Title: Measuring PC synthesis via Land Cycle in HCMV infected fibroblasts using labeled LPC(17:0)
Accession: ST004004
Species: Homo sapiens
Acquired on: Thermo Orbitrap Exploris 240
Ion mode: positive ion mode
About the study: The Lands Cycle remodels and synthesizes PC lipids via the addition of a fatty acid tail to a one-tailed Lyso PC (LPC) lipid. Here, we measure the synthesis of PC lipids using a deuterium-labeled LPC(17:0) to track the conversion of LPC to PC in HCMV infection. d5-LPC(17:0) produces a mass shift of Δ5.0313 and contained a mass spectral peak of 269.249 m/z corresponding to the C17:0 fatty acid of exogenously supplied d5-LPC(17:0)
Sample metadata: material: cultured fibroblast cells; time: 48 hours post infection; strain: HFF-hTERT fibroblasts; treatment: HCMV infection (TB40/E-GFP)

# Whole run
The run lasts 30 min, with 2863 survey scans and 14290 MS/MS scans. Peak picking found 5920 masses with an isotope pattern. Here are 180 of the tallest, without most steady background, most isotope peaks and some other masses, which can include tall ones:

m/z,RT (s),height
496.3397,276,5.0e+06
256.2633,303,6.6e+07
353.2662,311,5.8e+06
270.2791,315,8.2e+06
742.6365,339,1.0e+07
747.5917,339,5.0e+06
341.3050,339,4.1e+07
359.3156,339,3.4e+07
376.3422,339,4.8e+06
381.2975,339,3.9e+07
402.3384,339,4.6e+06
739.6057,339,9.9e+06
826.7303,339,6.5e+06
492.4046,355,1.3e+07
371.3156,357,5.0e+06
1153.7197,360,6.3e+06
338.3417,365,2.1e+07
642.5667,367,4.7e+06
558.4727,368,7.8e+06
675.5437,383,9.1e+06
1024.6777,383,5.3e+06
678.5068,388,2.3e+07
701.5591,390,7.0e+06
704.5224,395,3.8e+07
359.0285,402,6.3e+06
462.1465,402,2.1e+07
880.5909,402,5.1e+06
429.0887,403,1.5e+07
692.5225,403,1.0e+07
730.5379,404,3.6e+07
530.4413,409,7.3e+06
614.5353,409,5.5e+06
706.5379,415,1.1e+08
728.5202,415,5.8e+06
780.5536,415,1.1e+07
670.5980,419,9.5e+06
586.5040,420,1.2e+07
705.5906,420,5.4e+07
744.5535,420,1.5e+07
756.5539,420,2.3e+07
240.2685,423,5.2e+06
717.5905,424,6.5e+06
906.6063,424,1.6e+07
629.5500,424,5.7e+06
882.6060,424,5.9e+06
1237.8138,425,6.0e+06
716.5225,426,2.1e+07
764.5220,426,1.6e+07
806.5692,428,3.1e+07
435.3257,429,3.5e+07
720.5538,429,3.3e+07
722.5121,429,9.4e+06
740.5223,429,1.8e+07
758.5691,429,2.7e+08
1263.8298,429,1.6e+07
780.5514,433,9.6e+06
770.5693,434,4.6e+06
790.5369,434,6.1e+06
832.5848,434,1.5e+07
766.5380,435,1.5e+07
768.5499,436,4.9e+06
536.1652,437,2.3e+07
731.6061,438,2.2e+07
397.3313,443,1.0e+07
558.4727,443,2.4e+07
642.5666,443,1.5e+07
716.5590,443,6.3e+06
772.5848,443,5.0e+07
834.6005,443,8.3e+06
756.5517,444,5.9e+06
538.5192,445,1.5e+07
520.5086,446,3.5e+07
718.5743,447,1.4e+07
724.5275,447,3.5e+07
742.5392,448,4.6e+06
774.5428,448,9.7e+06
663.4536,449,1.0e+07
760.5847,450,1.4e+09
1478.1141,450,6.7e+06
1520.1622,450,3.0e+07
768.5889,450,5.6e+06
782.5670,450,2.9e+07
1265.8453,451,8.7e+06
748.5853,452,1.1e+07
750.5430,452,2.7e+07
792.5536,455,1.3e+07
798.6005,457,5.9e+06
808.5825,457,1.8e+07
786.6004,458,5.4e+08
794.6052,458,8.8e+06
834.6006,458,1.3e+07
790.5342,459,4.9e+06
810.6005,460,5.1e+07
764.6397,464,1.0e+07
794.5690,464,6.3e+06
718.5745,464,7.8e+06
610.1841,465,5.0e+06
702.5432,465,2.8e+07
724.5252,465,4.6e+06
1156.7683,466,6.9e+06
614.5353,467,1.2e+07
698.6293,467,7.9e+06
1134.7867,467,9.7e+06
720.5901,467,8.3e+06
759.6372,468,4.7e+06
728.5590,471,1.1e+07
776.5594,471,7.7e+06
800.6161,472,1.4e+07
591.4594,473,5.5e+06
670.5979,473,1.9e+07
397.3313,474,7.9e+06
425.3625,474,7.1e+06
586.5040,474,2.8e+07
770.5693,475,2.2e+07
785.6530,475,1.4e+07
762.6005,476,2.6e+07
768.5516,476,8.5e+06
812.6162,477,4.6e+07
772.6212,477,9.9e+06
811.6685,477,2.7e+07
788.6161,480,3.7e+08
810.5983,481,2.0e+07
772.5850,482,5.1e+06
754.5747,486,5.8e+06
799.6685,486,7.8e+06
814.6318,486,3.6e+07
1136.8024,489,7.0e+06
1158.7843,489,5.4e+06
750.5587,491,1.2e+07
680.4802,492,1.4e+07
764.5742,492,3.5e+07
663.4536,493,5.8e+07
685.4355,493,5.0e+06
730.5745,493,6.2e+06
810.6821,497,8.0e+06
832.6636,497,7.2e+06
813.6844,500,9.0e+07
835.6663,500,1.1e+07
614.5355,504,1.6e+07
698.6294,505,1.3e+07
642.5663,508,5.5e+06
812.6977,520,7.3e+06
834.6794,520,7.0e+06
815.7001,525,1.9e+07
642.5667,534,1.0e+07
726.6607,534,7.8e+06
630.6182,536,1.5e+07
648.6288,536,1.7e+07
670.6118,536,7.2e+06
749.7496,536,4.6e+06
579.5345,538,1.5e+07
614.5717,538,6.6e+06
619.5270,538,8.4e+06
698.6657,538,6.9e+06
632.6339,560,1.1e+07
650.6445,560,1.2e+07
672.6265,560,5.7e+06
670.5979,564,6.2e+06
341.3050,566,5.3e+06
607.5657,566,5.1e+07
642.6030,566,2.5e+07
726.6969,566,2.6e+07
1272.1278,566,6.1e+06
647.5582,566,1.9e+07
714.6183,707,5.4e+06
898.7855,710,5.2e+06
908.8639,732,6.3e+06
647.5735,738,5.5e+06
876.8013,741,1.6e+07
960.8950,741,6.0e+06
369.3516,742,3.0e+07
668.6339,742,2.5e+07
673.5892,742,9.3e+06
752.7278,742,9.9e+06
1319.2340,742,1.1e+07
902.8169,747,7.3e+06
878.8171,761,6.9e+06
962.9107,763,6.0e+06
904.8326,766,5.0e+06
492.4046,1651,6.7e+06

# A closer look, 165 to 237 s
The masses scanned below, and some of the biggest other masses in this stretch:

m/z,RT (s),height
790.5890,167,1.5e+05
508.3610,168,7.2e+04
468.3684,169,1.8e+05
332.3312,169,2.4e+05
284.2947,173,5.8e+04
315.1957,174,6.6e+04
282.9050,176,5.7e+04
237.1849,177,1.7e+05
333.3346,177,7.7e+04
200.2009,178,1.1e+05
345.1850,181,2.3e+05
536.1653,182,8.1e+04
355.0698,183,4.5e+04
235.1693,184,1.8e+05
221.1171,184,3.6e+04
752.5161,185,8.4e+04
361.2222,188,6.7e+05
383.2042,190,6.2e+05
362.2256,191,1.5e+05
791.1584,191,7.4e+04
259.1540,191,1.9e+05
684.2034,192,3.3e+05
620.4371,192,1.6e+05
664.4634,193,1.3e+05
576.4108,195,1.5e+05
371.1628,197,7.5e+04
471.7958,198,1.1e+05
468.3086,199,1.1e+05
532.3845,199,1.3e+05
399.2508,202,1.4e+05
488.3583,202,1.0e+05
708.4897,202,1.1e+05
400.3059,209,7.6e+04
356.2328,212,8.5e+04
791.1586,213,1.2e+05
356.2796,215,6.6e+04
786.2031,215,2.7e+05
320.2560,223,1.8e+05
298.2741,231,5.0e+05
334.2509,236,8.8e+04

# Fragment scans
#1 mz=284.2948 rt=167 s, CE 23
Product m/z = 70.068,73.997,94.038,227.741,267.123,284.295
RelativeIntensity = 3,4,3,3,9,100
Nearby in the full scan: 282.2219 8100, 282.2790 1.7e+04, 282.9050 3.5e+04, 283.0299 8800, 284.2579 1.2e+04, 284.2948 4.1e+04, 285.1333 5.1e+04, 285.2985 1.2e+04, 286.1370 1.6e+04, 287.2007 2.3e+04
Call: Tentative composition C18H38NO+.

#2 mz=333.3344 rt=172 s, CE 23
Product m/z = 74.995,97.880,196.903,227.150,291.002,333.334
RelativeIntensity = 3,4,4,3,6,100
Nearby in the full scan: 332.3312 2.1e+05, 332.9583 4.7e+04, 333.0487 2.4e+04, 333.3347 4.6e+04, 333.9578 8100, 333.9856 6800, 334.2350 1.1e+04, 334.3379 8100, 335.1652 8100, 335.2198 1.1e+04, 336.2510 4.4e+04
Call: Composition C23H42N+; not identified further. The selected precursor is its M+1 isotope peak. The spectrum may be mixed.

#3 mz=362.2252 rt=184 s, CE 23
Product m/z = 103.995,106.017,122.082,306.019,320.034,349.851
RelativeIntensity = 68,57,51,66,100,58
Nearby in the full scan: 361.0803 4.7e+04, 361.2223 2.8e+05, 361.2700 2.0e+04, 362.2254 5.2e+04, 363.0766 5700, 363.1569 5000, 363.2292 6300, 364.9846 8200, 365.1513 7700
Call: Tentative composition C18H33O7+. The selected precursor is its M+1 isotope peak.

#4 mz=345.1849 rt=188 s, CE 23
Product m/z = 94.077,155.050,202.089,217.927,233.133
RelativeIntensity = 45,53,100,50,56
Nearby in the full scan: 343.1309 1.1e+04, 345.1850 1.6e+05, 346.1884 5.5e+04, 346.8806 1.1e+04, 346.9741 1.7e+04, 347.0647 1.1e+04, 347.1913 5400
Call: Tentative composition C24H25O2+. This scan alone may not settle the call.
Assigned peaks:
- 233.133: C18H17+ (loss of C6H8O2)
- 155.050: C11H7O+ (loss of C13H18O)

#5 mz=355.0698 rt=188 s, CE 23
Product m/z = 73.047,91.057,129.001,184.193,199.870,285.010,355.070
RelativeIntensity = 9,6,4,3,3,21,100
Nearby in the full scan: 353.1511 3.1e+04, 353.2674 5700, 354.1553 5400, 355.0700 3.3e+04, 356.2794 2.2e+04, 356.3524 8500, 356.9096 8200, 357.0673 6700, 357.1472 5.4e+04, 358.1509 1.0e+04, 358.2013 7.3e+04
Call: Reads as siloxane background ion.

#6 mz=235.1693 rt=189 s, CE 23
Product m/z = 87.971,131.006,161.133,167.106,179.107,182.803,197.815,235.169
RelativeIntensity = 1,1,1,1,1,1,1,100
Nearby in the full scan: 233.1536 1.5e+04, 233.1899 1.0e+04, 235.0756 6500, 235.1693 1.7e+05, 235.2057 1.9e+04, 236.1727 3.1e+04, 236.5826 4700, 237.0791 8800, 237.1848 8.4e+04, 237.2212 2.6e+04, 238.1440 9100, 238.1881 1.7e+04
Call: Composition C15H23O2+; not identified further.

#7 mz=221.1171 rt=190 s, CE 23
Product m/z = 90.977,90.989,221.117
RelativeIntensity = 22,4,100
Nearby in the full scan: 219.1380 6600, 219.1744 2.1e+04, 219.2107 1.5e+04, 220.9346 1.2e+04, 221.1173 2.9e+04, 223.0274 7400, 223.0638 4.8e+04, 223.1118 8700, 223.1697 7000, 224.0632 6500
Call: Tentative composition C13H17O3+. This scan alone may not settle the call.

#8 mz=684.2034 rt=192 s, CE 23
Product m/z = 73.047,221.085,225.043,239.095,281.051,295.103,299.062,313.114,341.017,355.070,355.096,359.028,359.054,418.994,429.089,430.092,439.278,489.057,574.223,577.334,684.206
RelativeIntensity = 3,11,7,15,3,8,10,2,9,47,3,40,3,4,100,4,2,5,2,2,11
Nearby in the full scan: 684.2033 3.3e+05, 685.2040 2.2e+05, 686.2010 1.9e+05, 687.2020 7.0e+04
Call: Reads as siloxane background ion.

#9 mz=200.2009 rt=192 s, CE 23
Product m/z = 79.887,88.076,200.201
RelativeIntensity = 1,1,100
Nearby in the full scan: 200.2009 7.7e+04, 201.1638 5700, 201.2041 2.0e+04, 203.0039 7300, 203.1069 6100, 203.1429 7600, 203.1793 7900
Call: Tentatively Dodecanamide, CCCCCCCCCCCC(N)=O or a related isomer (C12H25NO, [M+H]+). This scan alone may not settle the call.
Assigned peaks:
- 200.201: precursor
- 88.076: C4H10NO+ (loss of C8H16)

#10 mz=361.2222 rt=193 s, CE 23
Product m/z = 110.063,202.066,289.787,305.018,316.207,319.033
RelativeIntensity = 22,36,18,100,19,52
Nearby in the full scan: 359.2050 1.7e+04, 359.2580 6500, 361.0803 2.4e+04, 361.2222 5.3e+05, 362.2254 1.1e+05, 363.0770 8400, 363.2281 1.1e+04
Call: Tentative composition C18H33O7+. This scan alone may not settle the call. Much of the strong signal is not assigned to this ion.

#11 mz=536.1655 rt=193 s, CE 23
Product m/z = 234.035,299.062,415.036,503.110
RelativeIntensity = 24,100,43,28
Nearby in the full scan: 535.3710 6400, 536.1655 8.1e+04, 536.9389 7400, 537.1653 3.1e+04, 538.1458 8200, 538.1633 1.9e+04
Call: Reads as siloxane background ion. This scan alone may not settle the call.

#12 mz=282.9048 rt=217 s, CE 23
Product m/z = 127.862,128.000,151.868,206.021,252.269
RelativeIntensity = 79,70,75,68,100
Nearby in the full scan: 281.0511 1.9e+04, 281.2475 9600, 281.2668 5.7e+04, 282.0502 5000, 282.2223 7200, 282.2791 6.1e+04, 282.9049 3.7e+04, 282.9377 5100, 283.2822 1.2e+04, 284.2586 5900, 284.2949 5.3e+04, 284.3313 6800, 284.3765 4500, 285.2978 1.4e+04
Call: Tentative composition C8H5KO3PS2+. This scan alone may not settle the call. The spectrum may be mixed.

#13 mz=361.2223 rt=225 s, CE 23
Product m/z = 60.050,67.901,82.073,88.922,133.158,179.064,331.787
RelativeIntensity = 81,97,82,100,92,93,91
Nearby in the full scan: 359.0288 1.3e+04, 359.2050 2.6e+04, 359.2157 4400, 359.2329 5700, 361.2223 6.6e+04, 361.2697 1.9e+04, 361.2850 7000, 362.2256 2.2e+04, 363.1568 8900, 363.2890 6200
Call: Tentative composition C18H33O7+. This scan alone may not settle the call. Much of the strong signal is not assigned to this ion.

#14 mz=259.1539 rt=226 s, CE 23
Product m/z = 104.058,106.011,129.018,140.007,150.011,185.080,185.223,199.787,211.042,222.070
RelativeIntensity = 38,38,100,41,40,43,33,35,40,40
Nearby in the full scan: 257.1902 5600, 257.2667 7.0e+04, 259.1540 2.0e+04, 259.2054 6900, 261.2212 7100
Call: Tentative composition C13H23O5+. This scan alone may not settle the call.

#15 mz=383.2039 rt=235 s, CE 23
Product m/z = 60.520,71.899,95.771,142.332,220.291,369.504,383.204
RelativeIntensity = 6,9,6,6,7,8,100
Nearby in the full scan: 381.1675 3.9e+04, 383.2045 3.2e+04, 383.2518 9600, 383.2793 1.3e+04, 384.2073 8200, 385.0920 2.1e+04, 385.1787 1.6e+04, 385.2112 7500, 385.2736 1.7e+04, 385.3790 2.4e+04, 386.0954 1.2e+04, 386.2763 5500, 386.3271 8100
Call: Tentative composition C18H32NaO7+. Another ion of the same compound would help confirm this.

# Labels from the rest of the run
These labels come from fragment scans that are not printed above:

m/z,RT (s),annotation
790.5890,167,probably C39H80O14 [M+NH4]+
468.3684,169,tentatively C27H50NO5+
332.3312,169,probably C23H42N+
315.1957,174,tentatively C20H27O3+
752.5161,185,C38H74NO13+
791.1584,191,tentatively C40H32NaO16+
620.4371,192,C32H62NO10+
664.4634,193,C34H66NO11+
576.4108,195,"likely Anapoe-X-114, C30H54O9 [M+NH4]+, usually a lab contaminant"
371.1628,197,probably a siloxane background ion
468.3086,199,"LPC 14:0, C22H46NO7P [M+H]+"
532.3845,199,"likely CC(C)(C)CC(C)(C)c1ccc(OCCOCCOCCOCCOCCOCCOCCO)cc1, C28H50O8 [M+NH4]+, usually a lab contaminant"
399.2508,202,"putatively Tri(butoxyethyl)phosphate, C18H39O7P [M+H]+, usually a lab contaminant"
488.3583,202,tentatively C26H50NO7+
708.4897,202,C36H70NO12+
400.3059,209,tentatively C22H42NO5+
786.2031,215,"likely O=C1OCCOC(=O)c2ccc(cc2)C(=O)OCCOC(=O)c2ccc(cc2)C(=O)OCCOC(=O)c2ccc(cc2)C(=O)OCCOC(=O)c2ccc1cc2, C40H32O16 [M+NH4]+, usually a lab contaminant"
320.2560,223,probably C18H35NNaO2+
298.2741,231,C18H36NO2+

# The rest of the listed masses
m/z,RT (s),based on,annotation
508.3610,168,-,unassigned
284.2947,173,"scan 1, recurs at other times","tentatively C18H38NO+ (perhaps background, or a peak's tail)"
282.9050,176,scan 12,tentatively C8H5KO3PS2+ (the spectrum may be mixed)
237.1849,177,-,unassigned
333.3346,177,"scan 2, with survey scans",probably an isotope peak of 332.3312
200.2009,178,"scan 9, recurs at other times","tentatively Dodecanamide or an isomer, C12H25NO [M+H]+, usually a lab contaminant (perhaps background, or a peak's tail)"
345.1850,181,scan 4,tentatively C24H25O2+
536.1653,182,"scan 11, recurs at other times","probably a siloxane background ion (perhaps background, or a peak's tail)"
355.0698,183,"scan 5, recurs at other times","probably a siloxane background ion (perhaps background, or a peak's tail)"
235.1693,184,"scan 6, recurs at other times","probably C15H23O2+ (perhaps background, or a peak's tail)"
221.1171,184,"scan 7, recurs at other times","tentatively C13H17O3+ (perhaps background, or a peak's tail)"
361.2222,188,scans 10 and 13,tentatively C18H33O7+ (the spectrum may be mixed)
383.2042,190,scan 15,tentatively C18H32NaO7+
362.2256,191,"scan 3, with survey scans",probably an isotope peak of 361.2222
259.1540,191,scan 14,tentatively C13H23O5+
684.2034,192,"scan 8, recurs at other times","probably a siloxane background ion (perhaps background, or a peak's tail)"
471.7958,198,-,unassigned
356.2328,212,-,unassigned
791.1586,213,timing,"probably [M+Na]+ of the molecule that gives 786.2031 (C40H32O16), usually a lab contaminant"
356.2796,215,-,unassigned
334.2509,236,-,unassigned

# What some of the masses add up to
- At 215 s, 2 masses probably come from one molecule, likely O=C1OCCOC(=O)c2ccc(cc2)C(=O)OCCOC(=O)c2ccc(cc2)C(=O)OCCOC(=O)c2ccc(cc2)C(=O)OCCOC(=O)c2ccc1cc2 (C40H32O16), usually a lab contaminant: 786.2031 [M+NH4]+ and 791.1586 [M+Na]+.